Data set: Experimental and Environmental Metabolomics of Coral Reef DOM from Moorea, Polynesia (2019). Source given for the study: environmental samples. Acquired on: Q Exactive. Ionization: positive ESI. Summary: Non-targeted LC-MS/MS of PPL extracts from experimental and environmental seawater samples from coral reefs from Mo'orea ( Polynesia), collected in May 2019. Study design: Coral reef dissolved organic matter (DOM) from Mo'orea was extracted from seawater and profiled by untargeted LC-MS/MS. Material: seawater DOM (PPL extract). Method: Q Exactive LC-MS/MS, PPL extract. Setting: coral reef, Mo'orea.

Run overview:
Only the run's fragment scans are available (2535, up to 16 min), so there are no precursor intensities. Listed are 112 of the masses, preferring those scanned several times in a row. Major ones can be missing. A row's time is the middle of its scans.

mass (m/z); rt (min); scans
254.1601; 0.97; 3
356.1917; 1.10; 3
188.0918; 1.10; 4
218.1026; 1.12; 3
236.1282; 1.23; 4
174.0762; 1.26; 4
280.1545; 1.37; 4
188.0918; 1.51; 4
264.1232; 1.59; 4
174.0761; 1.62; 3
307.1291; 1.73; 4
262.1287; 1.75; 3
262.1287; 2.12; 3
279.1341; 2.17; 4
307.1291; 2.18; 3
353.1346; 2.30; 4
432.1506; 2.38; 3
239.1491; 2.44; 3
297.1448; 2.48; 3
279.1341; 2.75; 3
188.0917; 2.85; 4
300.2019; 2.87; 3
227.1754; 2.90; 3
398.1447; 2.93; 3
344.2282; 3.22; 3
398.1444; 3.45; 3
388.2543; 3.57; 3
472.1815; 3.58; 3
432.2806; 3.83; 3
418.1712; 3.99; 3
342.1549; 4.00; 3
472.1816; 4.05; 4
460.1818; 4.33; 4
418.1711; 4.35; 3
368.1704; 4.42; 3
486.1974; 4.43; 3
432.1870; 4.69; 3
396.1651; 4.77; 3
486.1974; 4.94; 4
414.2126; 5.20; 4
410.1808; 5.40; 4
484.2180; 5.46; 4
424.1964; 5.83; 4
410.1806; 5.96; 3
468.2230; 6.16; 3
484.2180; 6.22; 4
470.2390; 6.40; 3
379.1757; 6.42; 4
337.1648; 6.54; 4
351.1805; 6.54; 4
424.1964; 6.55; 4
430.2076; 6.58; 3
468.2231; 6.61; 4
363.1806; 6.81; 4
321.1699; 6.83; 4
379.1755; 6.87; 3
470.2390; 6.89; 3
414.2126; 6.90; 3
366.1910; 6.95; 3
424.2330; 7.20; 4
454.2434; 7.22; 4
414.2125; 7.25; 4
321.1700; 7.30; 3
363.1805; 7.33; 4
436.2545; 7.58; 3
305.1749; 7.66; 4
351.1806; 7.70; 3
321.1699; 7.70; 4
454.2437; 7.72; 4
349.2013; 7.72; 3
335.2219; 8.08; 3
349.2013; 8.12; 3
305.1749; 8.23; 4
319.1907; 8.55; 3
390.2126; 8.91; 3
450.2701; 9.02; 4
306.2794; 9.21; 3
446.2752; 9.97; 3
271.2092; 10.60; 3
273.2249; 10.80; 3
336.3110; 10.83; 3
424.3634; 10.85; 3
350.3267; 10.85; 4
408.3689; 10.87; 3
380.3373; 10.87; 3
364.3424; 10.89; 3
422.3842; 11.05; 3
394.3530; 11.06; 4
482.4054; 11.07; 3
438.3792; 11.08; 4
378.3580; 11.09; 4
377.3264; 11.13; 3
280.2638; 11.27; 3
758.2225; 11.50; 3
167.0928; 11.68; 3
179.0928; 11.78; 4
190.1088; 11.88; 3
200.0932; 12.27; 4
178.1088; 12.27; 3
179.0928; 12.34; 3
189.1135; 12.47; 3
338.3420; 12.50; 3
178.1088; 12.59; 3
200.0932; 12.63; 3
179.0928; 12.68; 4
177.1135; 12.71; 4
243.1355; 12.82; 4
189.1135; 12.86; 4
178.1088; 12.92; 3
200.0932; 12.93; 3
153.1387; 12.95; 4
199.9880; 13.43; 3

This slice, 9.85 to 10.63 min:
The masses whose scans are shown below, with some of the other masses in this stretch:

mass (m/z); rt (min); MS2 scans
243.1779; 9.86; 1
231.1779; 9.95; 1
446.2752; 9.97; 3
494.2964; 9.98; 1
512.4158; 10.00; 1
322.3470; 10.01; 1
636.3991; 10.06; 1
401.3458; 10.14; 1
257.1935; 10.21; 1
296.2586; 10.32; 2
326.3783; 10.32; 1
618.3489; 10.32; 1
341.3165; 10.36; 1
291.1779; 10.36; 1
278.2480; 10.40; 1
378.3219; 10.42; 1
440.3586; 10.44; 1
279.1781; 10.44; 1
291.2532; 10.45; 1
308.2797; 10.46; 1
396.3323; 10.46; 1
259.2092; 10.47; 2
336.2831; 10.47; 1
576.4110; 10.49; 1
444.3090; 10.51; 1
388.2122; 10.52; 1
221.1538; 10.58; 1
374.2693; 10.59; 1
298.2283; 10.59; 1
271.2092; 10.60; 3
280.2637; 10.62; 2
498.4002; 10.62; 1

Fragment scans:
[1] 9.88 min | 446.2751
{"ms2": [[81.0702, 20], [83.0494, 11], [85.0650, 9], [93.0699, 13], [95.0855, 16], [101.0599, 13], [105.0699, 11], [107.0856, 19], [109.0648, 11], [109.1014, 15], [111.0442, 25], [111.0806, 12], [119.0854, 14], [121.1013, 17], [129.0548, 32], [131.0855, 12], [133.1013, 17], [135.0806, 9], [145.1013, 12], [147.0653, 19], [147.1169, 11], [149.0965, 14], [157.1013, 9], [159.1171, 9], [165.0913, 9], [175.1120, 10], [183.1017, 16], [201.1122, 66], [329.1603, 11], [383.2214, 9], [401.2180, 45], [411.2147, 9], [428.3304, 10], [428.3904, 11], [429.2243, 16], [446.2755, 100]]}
Ion C22H40NO8+, likely [M+NH4]+ of C22H36O8; structure open. Estimated probability 0.89.
Annotated peaks:
  81.0702: C6H9+
  83.0494: C5H7O+
  85.0650: C5H9O+
  93.0699: C7H9+
  95.0855: C7H11+
  101.0599: C5H9O2+
  105.0699: C8H9+
  107.0856: C8H11+
  109.0648: C7H9O+
  109.1014: C8H13+
  111.0442: C6H7O2+
  111.0806: C7H11O+
  119.0854: C9H11+
  121.1013: C9H13+
  129.0548: C6H9O3+
  131.0855: C10H11+
  133.1013: C10H13+
  135.0806: C9H11O+
  145.1013: C11H13+
  147.0653: C6H11O4+
  147.1169: C11H15+
  149.0965: C10H13O+
  157.1013: C12H13+
  159.1171: C12H15+
  165.0913: C10H13O2+
  175.1120: C12H15O+
  183.1017: C10H15O3+
  201.1122: C10H17O4+
  329.1603: C16H25O7+
  401.2180: C20H33O8+ loss of C2H7N
  446.2755: C22H40NO8+ precursor

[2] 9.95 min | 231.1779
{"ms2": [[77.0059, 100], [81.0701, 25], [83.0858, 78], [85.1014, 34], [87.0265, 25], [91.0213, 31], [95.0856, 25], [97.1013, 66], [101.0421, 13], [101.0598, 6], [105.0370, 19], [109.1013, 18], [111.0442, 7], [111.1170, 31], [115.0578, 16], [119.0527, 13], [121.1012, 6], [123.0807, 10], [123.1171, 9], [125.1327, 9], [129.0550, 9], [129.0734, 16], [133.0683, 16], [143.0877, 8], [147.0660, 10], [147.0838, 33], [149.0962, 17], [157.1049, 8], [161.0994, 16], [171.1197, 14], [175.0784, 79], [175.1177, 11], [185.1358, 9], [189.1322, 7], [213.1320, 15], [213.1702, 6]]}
By mass alone: 125.1327 C9H17+, 111.1170 C8H15+, 97.1013 C7H13+, 85.1014 C6H13+, 83.0858 C6H11+.

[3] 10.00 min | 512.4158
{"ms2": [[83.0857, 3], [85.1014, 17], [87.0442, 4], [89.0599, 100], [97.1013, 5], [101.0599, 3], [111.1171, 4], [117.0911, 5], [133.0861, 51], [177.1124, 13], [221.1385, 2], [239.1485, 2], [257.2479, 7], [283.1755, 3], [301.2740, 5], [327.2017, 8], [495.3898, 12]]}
[M+NH4]+ of C26H54O8; probably Dodecylheptaglycol, CCCCCCCCCCCCOCCOCCOCCOCCOCCOCCOCCO or a near isomer. Estimated probability 0.70. Likely class: Organooxygen compounds.
Annotated peaks:
  85.1014: C6H13+
  89.0599: C4H9O2+
  97.1013: C7H13+
  117.0911: C6H13O2+
  133.0861: C6H13O3+
  177.1124: C8H17O4+
  257.2479: C16H33O2+
  327.2017: C14H31O8+
  495.3898: C26H55O8+ loss of NH3

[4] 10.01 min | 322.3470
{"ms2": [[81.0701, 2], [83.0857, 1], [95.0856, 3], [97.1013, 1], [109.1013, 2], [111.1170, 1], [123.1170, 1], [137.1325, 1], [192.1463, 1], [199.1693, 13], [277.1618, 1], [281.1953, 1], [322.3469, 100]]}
Tentative composition C22H44N+. Another ion of the same compound would help confirm this.

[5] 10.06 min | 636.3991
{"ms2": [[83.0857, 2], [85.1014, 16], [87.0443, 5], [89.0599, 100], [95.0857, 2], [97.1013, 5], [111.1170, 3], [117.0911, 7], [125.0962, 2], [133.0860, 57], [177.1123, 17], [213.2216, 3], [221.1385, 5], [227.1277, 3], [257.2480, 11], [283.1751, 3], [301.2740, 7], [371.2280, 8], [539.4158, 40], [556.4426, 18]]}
[M+NH4]+ of C28H58O12S; probably CCCCCCCCCCCCOCCOCCOCCOCCOCCOCCOCCOCCOS(=O)(=O)O or a near isomer. Estimated probability 0.72. Likely class: Organic sulfuric acids and derivatives.
Annotated peaks:
  85.1014: C6H13+
  87.0443: C4H7O2+
  89.0599: C4H9O2+
  97.1013: C7H13+
  117.0911: C6H13O2+
  133.0860: C6H13O3+
  177.1123: C8H17O4+
  221.1385: C10H21O5+
  257.2480: C16H33O2+
  301.2740: C18H37O3+
  371.2280: C16H35O9+
  539.4158: C28H59O9+ loss of H3NO3S

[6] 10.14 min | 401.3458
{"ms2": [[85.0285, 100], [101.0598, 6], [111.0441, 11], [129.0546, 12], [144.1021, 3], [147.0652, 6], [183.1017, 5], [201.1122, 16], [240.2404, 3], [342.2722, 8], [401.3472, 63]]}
Tentative composition C23H46NO4+. Estimated probability 0.88. Likely class: Fatty Acyls. What was isolated is the M+1 isotope of that ion.

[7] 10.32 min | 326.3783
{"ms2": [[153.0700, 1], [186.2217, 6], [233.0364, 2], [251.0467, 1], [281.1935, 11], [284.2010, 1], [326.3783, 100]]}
Tentative composition C22H48N+.

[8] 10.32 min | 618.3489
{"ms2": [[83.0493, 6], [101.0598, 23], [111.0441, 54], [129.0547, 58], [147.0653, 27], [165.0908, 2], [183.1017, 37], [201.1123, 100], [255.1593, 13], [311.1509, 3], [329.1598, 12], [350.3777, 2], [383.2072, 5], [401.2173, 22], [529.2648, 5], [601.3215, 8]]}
[M+NH4]+ of C30H48O12, probably (AA-BD)3 cyclic, O=C1CCCCC(=O)OCCCCOC(=O)CCCCC(=O)OCCCCOC(=O)CCCCC(=O)OCCCCO1. Estimated probability 0.82. Likely class: Carboxylic acids and derivatives.
Chance of each structure for C30H48O12 [M+NH4]+:
  (AA-BD)3 cyclic, O=C1CCCCC(=O)OCCCCOC(=O)CCCCC(=O)OCCCCOC(=O)CCCCC(=O)OCCCCO1, p=0.82
  something else, p=0.18
Annotated peaks:
  83.0493: C5H7O+
  101.0598: C5H9O2+
  111.0441: C6H7O2+
  129.0547: C6H9O3+
  147.0653: C6H11O4+
  183.1017: C10H15O3+
  201.1123: C10H17O4+
  255.1593: C14H23O4+
  329.1598: C16H25O7+
  383.2072: C20H31O7+
  401.2173: C20H33O8+
  529.2648: C26H41O11+ loss of C4H11NO
  601.3215: C30H49O12+ loss of NH3

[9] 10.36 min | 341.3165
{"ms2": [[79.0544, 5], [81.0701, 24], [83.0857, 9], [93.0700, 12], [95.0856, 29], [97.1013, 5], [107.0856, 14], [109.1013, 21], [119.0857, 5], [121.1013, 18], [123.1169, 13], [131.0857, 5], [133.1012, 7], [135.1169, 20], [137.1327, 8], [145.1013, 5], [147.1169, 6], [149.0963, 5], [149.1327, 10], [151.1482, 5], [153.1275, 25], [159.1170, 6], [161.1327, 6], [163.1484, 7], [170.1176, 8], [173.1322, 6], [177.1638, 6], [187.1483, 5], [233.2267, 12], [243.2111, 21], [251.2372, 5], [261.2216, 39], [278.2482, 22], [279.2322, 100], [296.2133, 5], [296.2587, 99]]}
Tentative composition C20H41N2O2+. Another ion of the same compound would help confirm this. Estimated probability 0.61.
Annotated peaks:
  79.0544: C6H7+
  81.0701: C6H9+
  83.0857: C6H11+
  93.0700: C7H9+
  95.0856: C7H11+
  97.1013: C7H13+
  107.0856: C8H11+
  109.1013: C8H13+
  119.0857: C9H11+
  121.1013: C9H13+
  123.1169: C9H15+
  131.0857: C10H11+
  133.1012: C10H13+
  135.1169: C10H15+
  137.1327: C10H17+
  145.1013: C11H13+
  147.1169: C11H15+
  149.0963: C10H13O+
  149.1327: C11H17+
  151.1482: C11H19+
  153.1275: C10H17O+
  159.1170: C12H15+
  161.1327: C12H17+
  163.1484: C12H19+
  170.1176: C9H16NO2+
  173.1322: C13H17+
  177.1638: C13H21+
  187.1483: C14H19+
  233.2267: C17H29+
  251.2372: C17H31O+ loss of C3H10N2O
  278.2482: C18H32NO+
  296.2587: C18H34NO2+ loss of C2H7N

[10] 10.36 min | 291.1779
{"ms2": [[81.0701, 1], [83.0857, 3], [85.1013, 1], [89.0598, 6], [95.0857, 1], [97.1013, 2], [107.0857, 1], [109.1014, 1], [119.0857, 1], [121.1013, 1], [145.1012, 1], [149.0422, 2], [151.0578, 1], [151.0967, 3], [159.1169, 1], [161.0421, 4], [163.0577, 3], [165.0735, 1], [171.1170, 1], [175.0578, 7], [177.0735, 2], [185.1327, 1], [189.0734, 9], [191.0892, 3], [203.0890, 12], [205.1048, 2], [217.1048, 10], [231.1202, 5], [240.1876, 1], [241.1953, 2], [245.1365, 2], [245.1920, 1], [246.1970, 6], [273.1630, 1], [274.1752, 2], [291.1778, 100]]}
Tentative composition C18H27OS+. Estimated probability 0.90.
Annotated peaks:
  81.0701: C6H9+
  83.0857: C6H11+
  85.1013: C6H13+
  95.0857: C7H11+
  97.1013: C7H13+
  107.0857: C8H11+
  109.1014: C8H13+
  119.0857: C9H11+
  121.1013: C9H13+
  145.1012: C11H13+
  149.0422: C9H9S+
  151.0578: C9H11S+
  159.1169: C12H15+
  161.0421: C10H9S+
  163.0577: C10H11S+
  165.0735: C10H13S+
  171.1170: C13H15+
  175.0578: C11H11S+
  177.0735: C11H13S+
  185.1327: C14H17+
  189.0734: C12H13S+
  191.0892: C12H15S+
  203.0890: C13H15S+ loss of C5H12O
  205.1048: C13H17S+ loss of C5H10O
  217.1048: C14H17S+ loss of C4H10O
  231.1202: C15H19S+ loss of C3H8O
  241.1953: C18H25+ loss of H2OS
  245.1365: C16H21S+ loss of C2H6O
  274.1752: C18H26S+•
  291.1778: C18H27OS+ precursor

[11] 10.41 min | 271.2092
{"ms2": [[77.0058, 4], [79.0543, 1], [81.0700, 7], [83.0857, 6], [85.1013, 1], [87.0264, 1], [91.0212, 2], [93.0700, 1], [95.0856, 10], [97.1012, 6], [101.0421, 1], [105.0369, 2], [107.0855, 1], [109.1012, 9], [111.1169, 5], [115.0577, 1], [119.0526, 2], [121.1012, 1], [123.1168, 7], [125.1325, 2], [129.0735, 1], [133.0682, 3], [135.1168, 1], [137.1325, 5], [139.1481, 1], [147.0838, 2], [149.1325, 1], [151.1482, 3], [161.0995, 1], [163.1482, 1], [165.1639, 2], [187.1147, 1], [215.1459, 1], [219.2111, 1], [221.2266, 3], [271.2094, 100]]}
Ion C16H31OS+, likely [M+H]+ of C16H30OS; structure open. Estimated probability 0.88.
Annotated peaks:
  77.0058: C2H5OS+
  79.0543: C6H7+
  81.0700: C6H9+
  83.0857: C6H11+
  85.1013: C6H13+
  87.0264: C4H7S+
  91.0212: C3H7OS+
  93.0700: C7H9+
  95.0856: C7H11+
  97.1012: C7H13+
  101.0421: C5H9S+
  105.0369: C4H9OS+
  107.0855: C8H11+
  109.1012: C8H13+
  111.1169: C8H15+
  115.0577: C6H11S+
  119.0526: C5H11OS+
  121.1012: C9H13+
  123.1168: C9H15+
  125.1325: C9H17+
  129.0735: C7H13S+
  133.0682: C6H13OS+
  135.1168: C10H15+
  137.1325: C10H17+
  139.1481: C10H19+
  147.0838: C7H15OS+
  149.1325: C11H17+
  151.1482: C11H19+
  161.0995: C8H17OS+
  163.1482: C12H19+
  165.1639: C12H21+
  187.1147: C10H19OS+ loss of C6H12
  215.1459: C12H23OS+ loss of C4H8
  219.2111: C16H27+
  221.2266: C16H29+ loss of H2OS
  271.2094: C16H31OS+ precursor

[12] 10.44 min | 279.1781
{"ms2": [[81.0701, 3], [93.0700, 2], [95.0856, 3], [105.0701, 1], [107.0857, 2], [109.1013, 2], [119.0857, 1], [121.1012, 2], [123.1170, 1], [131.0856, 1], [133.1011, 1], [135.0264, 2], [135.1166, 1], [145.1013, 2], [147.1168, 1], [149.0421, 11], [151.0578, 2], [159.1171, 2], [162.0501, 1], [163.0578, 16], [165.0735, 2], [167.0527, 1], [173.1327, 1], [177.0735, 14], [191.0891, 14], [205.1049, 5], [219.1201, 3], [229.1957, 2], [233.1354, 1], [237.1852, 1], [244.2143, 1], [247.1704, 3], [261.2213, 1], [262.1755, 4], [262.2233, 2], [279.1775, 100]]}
Tentative composition C17H27OS+. Estimated probability 0.81.
Annotated peaks:
  81.0701: C6H9+
  93.0700: C7H9+
  95.0856: C7H11+
  105.0701: C8H9+
  107.0857: C8H11+
  109.1013: C8H13+
  119.0857: C9H11+
  121.1012: C9H13+
  123.1170: C9H15+
  131.0856: C10H11+
  133.1011: C10H13+
  135.0264: C8H7S+
  135.1166: C10H15+
  145.1013: C11H13+
  147.1168: C11H15+
  149.0421: C9H9S+
  151.0578: C9H11S+
  159.1171: C12H15+
  163.0578: C10H11S+
  165.0735: C10H13S+
  167.0527: C9H11OS+
  173.1327: C13H17+
  177.0735: C11H13S+
  191.0891: C12H15S+ loss of C5H12O
  205.1049: C13H17S+ loss of C4H10O
  219.1201: C14H19S+ loss of C3H8O
  229.1957: C17H25+ loss of H2OS
  233.1354: C15H21S+ loss of C2H6O
  262.1755: C17H26S+•
  279.1775: C17H27OS+ precursor

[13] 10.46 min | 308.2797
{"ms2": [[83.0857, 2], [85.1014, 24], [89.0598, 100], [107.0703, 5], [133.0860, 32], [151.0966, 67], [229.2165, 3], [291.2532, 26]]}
[M+NH4]+ of C16H34O4; a weak lead is 2-[2-(2-decoxyethoxy)ethoxy]ethanol, CCCCCCCCCCOCCOCCOCCO or something close to it. Estimated probability 0.56. Likely class: Organooxygen compounds.
Annotated peaks:
  85.1014: C6H13+
  107.0703: C4H11O3+
  151.0966: C6H15O4+
  291.2532: C16H35O4+ loss of NH3

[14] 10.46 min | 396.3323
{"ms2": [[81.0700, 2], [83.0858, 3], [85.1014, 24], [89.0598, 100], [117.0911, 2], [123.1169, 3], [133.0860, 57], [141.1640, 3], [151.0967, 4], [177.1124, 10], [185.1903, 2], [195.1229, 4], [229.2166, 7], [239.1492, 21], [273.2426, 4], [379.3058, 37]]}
[M+NH4]+ of C20H42O6; a weak lead is 2-[2-[2-[2-(2-decoxyethoxy)ethoxy]ethoxy]ethoxy]ethanol, CCCCCCCCCCOCCOCCOCCOCCOCCO or something close to it. Estimated probability 0.51. Likely class: Organooxygen compounds.
Annotated peaks:
  85.1014: C6H13+
  89.0598: C4H9O2+
  133.0860: C6H13O3+
  151.0967: C6H15O4+
  177.1124: C8H17O4+
  239.1492: C10H23O6+
  379.3058: C20H43O6+ loss of NH3

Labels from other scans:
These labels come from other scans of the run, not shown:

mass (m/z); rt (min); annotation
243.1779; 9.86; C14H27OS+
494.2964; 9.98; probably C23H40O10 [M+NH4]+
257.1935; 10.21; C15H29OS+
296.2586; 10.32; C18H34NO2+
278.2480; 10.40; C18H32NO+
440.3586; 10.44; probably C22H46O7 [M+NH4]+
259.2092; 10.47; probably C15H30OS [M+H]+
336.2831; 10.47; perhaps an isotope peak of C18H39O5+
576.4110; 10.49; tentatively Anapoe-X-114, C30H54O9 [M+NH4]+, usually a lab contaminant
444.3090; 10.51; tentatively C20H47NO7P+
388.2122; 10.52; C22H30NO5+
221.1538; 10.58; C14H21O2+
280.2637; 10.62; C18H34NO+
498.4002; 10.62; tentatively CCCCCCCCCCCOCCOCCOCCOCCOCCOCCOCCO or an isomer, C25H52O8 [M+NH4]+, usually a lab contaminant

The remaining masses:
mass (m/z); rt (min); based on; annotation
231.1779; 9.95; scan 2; no label
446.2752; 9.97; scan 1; probably C22H36O8 [M+NH4]+
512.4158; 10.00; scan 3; likely Dodecylheptaglycol or an isomer, C26H54O8 [M+NH4]+, usually a lab contaminant
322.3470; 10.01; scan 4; tentatively C22H44N+
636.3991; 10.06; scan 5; likely CCCCCCCCCCCCOCCOCCOCCOCCOCCOCCOCCOCCOS(=O)(=O)O or an isomer, C28H58O12S [M+NH4]+, usually a lab contaminant
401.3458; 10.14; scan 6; perhaps an isotope peak of C23H46NO4+
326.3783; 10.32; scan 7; tentatively C22H48N+
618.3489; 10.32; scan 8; likely (AA-BD)3 cyclic, C30H48O12 [M+NH4]+, usually a lab contaminant
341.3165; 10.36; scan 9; tentatively C20H41N2O2+
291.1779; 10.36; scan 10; tentatively C18H27OS+
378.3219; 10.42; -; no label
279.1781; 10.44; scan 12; tentatively C17H27OS+
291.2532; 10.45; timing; probably [M+H]+ of the molecule that gives 308.2797 (tentatively 2-[2-(2-decoxyethoxy)ethoxy]ethanol or an isomer), usually a lab contaminant
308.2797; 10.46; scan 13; tentatively 2-[2-(2-decoxyethoxy)ethoxy]ethanol or an isomer, C16H34O4 [M+NH4]+, usually a lab contaminant
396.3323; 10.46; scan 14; tentatively 2-[2-[2-[2-(2-decoxyethoxy)ethoxy]ethoxy]ethoxy]ethanol or an isomer, C20H42O6 [M+NH4]+, usually a lab contaminant
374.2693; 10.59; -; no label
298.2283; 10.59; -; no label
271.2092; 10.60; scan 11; probably C16H30OS [M+H]+

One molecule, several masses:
- At 10.46 min, 2 masses probably come from one molecule, tentatively 2-[2-(2-decoxyethoxy)ethoxy]ethanol or an isomer (C16H34O4), usually a lab contaminant: 308.2797 [M+NH4]+ and 291.2532 [M+H]+.